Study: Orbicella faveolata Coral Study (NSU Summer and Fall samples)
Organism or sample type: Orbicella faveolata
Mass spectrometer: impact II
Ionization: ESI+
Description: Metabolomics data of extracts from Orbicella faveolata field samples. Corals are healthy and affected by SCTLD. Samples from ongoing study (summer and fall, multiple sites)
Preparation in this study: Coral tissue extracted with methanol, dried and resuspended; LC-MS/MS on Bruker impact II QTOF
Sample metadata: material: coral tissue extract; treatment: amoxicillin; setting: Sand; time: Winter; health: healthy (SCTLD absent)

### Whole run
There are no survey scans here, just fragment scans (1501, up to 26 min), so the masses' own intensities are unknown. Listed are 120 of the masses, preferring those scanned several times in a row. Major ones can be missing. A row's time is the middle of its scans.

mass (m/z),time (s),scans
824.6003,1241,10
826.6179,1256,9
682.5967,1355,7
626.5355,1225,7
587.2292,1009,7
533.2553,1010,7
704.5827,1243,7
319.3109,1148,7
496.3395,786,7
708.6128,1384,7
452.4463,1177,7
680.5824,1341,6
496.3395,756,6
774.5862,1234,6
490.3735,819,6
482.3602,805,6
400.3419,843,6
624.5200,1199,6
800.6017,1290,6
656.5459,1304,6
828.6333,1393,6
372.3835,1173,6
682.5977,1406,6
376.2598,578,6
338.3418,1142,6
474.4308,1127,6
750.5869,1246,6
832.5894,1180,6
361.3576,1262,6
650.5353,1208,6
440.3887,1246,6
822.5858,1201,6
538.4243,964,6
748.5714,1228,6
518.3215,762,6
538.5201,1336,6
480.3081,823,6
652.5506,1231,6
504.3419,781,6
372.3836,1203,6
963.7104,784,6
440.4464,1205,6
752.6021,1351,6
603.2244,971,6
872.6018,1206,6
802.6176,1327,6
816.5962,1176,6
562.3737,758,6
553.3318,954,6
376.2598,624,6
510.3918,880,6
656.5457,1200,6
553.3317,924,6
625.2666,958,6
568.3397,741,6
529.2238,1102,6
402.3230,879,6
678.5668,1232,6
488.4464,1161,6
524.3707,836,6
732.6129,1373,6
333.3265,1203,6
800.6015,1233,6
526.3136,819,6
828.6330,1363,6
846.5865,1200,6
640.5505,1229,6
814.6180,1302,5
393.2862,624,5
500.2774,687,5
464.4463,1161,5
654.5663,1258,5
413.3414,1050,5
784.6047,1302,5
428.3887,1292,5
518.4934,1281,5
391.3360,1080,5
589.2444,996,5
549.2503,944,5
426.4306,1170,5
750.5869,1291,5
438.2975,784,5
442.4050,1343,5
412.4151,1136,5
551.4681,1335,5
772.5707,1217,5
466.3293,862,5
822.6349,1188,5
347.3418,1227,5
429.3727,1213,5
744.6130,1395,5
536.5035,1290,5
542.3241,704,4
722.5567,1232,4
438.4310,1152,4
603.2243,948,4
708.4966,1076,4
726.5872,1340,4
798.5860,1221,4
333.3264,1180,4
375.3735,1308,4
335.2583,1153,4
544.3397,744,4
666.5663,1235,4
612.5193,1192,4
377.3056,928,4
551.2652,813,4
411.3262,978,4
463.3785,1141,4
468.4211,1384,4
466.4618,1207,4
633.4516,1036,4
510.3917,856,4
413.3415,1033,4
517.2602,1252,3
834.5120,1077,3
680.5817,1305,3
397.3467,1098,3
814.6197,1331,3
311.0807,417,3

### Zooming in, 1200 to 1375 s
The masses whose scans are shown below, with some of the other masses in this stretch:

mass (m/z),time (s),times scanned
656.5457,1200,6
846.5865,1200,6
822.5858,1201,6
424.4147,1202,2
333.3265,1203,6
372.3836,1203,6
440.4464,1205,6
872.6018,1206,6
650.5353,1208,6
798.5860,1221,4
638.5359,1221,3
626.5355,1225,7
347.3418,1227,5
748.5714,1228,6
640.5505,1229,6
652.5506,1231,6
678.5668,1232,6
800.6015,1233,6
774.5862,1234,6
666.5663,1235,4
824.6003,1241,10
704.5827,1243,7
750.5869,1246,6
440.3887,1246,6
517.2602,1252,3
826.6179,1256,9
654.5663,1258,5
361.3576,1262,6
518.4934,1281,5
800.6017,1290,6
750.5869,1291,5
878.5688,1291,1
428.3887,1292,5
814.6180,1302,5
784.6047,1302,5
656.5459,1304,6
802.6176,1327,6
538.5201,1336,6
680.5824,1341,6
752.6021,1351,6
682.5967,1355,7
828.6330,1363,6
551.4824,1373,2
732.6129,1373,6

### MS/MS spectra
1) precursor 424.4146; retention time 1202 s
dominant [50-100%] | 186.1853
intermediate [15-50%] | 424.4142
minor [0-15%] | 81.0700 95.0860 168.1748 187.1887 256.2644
Ion formula C27H54NO2+; adduct and structure open. Estimated probability 0.99.
Peaks:
  81.0700 C6H9+
  95.0860 C7H11+
  168.1748 C11H22N+
  186.1853 C11H24NO+
  256.2644 C16H34NO+
  424.4142 C27H54NO2+ precursor

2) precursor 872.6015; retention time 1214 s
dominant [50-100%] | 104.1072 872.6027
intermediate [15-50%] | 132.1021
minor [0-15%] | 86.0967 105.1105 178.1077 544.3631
Ion formula probably C54H82NO8+.
Peaks:
  86.0967 C5H12N+
  104.1072 C5H14NO+
  132.1021 C6H14NO2+
  178.1077 C7H16NO4+
  544.3631 C32H50NO6+
  872.6027 C54H82NO8+ precursor

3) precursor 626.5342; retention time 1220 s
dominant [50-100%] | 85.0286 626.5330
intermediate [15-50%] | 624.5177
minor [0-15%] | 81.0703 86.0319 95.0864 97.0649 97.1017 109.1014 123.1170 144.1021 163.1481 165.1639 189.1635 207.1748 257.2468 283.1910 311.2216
Small ions: 165.1639 C12H21+, 109.1014 C8H13+, 95.0864 C7H11+, 85.0286 C4H5O2+, 81.0703 C6H9+. No formula scored well. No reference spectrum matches.

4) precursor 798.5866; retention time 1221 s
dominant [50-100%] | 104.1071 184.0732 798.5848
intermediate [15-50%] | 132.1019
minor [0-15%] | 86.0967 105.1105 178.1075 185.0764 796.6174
Small ions: 104.1071 C5H14NO+, 86.0967 C5H12N+. Possible markers: 104.1071 (choline). No formula scored well. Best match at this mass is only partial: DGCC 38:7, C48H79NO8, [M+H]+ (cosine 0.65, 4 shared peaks).

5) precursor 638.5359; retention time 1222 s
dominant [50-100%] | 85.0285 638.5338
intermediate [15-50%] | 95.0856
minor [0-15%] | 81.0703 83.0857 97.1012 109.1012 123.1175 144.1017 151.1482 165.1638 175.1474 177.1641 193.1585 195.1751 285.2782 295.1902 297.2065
Ranked ion formulas (unconfirmed): C38H72NO6+, score 0.86. Assuming C38H72NO6+: assigned ions: 297.2065 C17H29O4+, 295.1902 C17H27O4+, 285.2782 C18H37O2+, 195.1751 C13H23O+, 193.1585 C13H21O+, 177.1641 C13H21+, 165.1638 C12H21+, 151.1482 C11H19+, 123.1175 C9H15+, 109.1012 C8H13+, 97.1012 C7H13+, 95.0856 C7H11+, 85.0285 C4H5O2+, 83.0857 C6H11+, 81.0703 C6H9+. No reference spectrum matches.

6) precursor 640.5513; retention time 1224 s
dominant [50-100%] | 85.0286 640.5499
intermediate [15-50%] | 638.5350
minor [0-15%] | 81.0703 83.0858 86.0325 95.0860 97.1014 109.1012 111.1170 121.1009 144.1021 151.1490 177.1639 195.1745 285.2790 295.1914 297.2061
Ranked ion formulas (unconfirmed): C38H74NO6+, score 0.89. Assuming C38H74NO6+: assigned product ions: 297.2061 C17H29O4+, 295.1914 C17H27O4+, 285.2790 C18H37O2+, 195.1745 C13H23O+, 177.1639 C13H21+, 151.1490 C11H19+, 109.1012 C8H13+, 97.1014 C7H13+, 95.0860 C7H11+, 85.0286 C4H5O2+, 83.0858 C6H11+, 81.0703 C6H9+. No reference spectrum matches.

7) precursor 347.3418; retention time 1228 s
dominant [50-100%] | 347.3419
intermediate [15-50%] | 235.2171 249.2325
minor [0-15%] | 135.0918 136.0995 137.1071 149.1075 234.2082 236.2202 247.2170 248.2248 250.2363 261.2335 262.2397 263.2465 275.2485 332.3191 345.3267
Ion formula probably C23H43N2+. Estimated probability 0.71.
Peaks:
  135.0918 C8H11N2+
  136.0995 C8H12N2+•
  137.1071 C8H13N2+
  149.1075 C9H13N2+
  235.2171 C15H27N2+
  247.2170 C16H27N2+
  249.2325 C16H29N2+ loss of C7H14
  261.2335 C17H29N2+ loss of C6H14
  275.2485 C18H31N2+ loss of C5H12
  332.3191 C22H40N2+•
  347.3419 C23H43N2+ precursor

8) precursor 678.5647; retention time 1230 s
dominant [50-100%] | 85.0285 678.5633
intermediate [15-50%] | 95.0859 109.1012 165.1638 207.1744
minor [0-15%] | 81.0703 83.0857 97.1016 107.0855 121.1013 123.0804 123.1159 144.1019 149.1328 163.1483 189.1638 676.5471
Small ions: 165.1638 C12H21+, 163.1483 C12H19+, 149.1328 C11H17+, 121.1013 C9H13+, 109.1012 C8H13+, 107.0855 C8H11+, 97.1016 C7H13+, 95.0859 C7H11+, 85.0285 C4H5O2+, 83.0857 C6H11+, 81.0703 C6H9+. Ranked ion formulas (unconfirmed): C41H76NO6+, score 0.40. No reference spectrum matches.

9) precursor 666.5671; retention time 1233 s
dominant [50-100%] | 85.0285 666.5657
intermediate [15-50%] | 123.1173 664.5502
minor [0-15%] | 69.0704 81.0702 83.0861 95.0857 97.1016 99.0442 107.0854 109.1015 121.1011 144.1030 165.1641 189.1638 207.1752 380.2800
Ranked ion formulas (unconfirmed): C40H76NO6+, score 0.88. Assuming C40H76NO6+: assigned ions: 380.2800 C22H38NO4+, 207.1752 C14H23O+, 189.1638 C14H21+, 165.1641 C12H21+, 123.1173 C9H15+, 121.1011 C9H13+, 109.1015 C8H13+, 107.0854 C8H11+, 99.0442 C5H7O2+, 97.1016 C7H13+, 95.0857 C7H11+, 85.0285 C4H5O2+, 83.0861 C6H11+, 81.0702 C6H9+, 69.0704 C5H9+. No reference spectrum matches.

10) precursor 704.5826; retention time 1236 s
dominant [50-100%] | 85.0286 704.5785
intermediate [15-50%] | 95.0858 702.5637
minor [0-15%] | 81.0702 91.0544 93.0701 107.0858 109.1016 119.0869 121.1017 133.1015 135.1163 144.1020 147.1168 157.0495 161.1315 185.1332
Small ions: 147.1168 C11H15+, 133.1015 C10H13+, 121.1017 C9H13+, 109.1016 C8H13+, 107.0858 C8H11+, 95.0858 C7H11+, 93.0701 C7H9+, 91.0544 C7H7+, 85.0286 C4H5O2+, 81.0702 C6H9+. No formula scored well. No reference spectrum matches.

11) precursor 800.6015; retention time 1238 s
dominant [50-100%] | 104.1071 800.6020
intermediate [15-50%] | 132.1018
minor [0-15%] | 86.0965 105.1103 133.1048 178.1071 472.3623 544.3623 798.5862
Ion formula probably C48H82NO8+.
Peaks:
  86.0965 C5H12N+
  104.1071 C5H14NO+
  132.1018 C6H14NO2+
  178.1071 C7H16NO4+
  472.3623 C26H50NO6+
  544.3623 C32H50NO6+
  800.6020 C48H82NO8+ precursor

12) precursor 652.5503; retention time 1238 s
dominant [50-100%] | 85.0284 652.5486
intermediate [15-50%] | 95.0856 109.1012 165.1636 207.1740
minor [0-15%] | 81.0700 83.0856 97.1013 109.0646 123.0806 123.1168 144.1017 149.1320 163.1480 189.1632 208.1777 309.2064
Ion C39H74NO6+, likely [M]+ of C39H74NO6; structure open. A better scan would help confirm this. Estimated probability 0.74.
Peaks:
  81.0700 C6H9+
  83.0856 C6H11+
  85.0284 C4H5O2+
  95.0856 C7H11+
  97.1013 C7H13+
  109.0646 C7H9O+
  109.1012 C8H13+
  123.0806 C8H11O+
  123.1168 C9H15+
  144.1017 C7H14NO2+
  149.1320 C11H17+
  163.1480 C12H19+
  165.1636 C12H21+
  207.1740 C14H23O+
  309.2064 C18H29O4+
  652.5486 C39H74NO6+ precursor

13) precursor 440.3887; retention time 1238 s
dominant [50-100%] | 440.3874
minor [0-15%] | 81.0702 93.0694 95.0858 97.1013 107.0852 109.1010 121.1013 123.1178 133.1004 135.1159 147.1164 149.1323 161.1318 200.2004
Ion formula probably C30H50NO+. A better scan would help confirm this. Estimated probability 0.87.
Ranked candidates for C30H49NO [M+H]+:
  CC(C)CCCC(C)C1CCC2C3CC=C4C5CN(C)CC(CC4(C)C3CCC12C)C5=O: 18%
  C=C(CCC(C)C1CCN=C2C3=C(CCC21C)C1(C)CCC(O)C(C)(C)C1CC3)C(C)C: 8%
  C=CC(=O)NC1CCC2(C)C(=CCC3C2CCC2(C)C(C(C)CCCC(C)C)CCC32)C1: 7%
  COC=C1CCC2(C)C3CCC4(C)C(C(C)CCCC(C)C)CCC4C3CCC2(C#N)C1: 6%
  something else: 61%
Peaks:
  81.0702 C6H9+
  93.0694 C7H9+
  95.0858 C7H11+
  97.1013 C7H13+
  107.0852 C8H11+
  109.1010 C8H13+
  121.1013 C9H13+
  123.1178 C9H15+
  147.1164 C11H15+
  149.1323 C11H17+
  200.2004 C12H26NO+
  440.3874 C30H50NO+ precursor

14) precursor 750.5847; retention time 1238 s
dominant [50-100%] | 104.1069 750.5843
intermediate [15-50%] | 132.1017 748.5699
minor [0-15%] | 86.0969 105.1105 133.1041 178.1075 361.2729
Small ions: 104.1069 C5H14NO+. Possible markers: 104.1069 (choline). Ranked ion formulas (unconfirmed): C42H81NNaO8+, score 0.33. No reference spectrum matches.

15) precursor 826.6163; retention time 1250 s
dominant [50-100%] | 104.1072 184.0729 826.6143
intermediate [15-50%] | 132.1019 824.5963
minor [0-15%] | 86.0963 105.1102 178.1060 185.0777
Small ions: 104.1072 C5H14NO+, 86.0963 C5H12N+. Possible markers: 104.1072 (choline). No formula scored well. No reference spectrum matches.

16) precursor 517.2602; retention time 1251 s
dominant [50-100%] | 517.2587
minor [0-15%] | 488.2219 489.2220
Ion C33H33N4O2+, likely [M+H]+ of C33H32N4O2; structure open. A better scan would help confirm this. Estimated probability 0.73.
Ranked candidates for C33H32N4O2 [M+H]+:
  C=CC1=C(C)c2cc3[nH]c4c5c6[nH]c(cc7nc(cc1n2)C(C)=C7CC)c(C)c6C(=O)C5=C(O)CCC4C3C: 28%
  something else: 72%
Peaks:
  488.2219 C31H28N4O2+•
  517.2587 C33H33N4O2+ precursor

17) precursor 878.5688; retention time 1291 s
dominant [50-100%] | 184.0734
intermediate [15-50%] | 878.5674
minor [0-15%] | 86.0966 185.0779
Likely the lipid PC 44:12 (C52H80NO8P, [M+H]+). Estimated probability 0.85.
Peaks:
  184.0734 C5H15NO4P+
  878.5674 C52H81NO8P+ precursor

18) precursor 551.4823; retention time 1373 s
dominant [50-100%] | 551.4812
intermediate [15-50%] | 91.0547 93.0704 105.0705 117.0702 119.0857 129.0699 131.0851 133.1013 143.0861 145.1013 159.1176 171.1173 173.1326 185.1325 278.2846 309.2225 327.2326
Ranked ion formulas (unconfirmed): C38H63O2+, score 0.90. Assuming C38H63O2+: fragments: 327.2326 C22H31O2+, 309.2225 C22H29O+, 185.1325 C14H17+, 173.1326 C13H17+, 171.1173 C13H15+, 159.1176 C12H15+, 145.1013 C11H13+, 143.0861 C11H11+, 133.1013 C10H13+, 131.0851 C10H11+, 129.0699 C10H9+, 119.0857 C9H11+, 117.0702 C9H9+, 105.0705 C8H9+, 93.0704 C7H9+, 91.0547 C7H7+. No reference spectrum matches.

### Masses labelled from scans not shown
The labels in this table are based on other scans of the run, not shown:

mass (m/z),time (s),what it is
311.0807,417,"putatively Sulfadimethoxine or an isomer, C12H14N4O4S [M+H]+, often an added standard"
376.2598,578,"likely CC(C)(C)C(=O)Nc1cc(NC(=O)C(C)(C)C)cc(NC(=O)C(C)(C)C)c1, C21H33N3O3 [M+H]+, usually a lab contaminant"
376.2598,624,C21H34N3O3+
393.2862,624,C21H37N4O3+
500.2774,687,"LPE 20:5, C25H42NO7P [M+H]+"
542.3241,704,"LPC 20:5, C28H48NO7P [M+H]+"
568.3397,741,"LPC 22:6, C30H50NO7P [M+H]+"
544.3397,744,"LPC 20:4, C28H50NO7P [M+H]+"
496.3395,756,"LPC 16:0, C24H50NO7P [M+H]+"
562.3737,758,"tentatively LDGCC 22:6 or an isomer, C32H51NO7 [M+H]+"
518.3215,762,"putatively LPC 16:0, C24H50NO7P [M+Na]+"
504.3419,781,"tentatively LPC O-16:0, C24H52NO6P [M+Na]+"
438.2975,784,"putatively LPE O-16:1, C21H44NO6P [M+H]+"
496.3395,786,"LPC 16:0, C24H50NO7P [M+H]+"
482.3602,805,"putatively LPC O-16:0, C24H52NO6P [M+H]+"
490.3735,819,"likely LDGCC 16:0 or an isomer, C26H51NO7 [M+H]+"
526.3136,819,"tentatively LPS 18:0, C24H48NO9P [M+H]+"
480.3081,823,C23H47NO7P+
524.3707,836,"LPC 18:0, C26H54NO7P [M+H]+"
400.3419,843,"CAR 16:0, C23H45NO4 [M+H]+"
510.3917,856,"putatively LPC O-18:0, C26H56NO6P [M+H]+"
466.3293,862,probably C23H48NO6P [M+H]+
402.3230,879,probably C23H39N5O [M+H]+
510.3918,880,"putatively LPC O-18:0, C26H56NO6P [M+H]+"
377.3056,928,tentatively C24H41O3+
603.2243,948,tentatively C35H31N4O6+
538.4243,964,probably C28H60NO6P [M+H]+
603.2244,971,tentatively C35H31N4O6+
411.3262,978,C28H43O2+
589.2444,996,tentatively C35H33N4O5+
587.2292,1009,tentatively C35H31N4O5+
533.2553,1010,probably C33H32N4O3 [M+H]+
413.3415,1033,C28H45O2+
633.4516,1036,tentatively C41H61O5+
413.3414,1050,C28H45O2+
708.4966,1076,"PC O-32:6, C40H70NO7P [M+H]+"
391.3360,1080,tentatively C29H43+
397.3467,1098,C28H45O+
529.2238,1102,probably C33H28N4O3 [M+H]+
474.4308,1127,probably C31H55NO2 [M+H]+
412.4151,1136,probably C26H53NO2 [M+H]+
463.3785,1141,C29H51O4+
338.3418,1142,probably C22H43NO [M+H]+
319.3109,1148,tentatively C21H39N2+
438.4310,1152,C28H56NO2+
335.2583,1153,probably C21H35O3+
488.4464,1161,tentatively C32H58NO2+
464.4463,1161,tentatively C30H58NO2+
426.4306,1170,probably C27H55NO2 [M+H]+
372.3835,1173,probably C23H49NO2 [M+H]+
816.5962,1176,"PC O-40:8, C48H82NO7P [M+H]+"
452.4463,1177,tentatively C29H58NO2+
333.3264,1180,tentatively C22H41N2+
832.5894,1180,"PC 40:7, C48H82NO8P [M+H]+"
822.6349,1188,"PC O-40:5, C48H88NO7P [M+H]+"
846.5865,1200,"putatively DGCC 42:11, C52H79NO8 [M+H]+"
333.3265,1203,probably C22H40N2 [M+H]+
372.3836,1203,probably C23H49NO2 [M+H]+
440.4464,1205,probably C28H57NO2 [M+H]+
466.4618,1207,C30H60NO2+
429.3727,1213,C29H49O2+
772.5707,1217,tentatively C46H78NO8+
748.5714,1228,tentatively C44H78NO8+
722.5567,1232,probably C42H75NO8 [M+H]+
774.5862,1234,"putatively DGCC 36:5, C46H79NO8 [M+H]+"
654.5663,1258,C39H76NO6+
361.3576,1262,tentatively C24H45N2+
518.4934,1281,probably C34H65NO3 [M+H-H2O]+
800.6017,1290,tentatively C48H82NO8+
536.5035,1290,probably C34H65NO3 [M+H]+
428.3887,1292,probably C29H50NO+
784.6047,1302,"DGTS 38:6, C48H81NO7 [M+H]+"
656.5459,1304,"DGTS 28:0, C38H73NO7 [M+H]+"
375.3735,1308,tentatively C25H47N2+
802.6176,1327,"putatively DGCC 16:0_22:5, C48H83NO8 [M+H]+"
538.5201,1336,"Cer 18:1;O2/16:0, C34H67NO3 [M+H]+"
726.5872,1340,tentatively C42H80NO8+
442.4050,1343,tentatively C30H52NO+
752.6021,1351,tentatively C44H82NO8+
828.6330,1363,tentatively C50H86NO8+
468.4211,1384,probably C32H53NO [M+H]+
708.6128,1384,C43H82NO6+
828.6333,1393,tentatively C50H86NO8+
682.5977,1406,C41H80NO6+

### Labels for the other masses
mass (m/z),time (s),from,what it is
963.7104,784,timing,probably [2M+H]+ of the molecule that gives 504.3419 (tentatively LPC O-16:0)
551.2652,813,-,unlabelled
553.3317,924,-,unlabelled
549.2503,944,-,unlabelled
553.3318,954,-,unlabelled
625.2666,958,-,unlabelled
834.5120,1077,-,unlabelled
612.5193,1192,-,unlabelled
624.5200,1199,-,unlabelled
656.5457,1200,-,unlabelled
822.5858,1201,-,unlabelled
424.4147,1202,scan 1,C27H54NO2+
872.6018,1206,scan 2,tentatively C54H82NO8+
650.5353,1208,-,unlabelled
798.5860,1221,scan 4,unlabelled
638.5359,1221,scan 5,unlabelled
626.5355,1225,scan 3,unlabelled
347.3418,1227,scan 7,tentatively C23H43N2+
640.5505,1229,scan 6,unlabelled
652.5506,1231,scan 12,probably C39H74NO6 [M]+
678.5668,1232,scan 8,unlabelled
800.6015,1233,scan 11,tentatively C48H82NO8+
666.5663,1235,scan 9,unlabelled
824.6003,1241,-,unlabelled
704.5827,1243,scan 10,unlabelled
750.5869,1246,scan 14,unlabelled
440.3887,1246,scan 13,tentatively C30H50NO+
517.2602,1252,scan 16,probably C33H32N4O2 [M+H]+
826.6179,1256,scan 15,unlabelled
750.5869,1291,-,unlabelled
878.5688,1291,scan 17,"likely PC 44:12, C52H80NO8P [M+H]+"
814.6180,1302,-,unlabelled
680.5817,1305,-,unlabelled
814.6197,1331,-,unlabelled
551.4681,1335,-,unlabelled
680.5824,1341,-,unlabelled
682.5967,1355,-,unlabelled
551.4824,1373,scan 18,unlabelled
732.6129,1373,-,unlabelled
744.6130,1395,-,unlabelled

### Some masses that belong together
- At 781 s, 2 masses probably come from one molecule, tentatively LPC O-16:0 (C24H52NO6P): 504.3419 [M+Na]+ and 963.7104 [2M+H]+.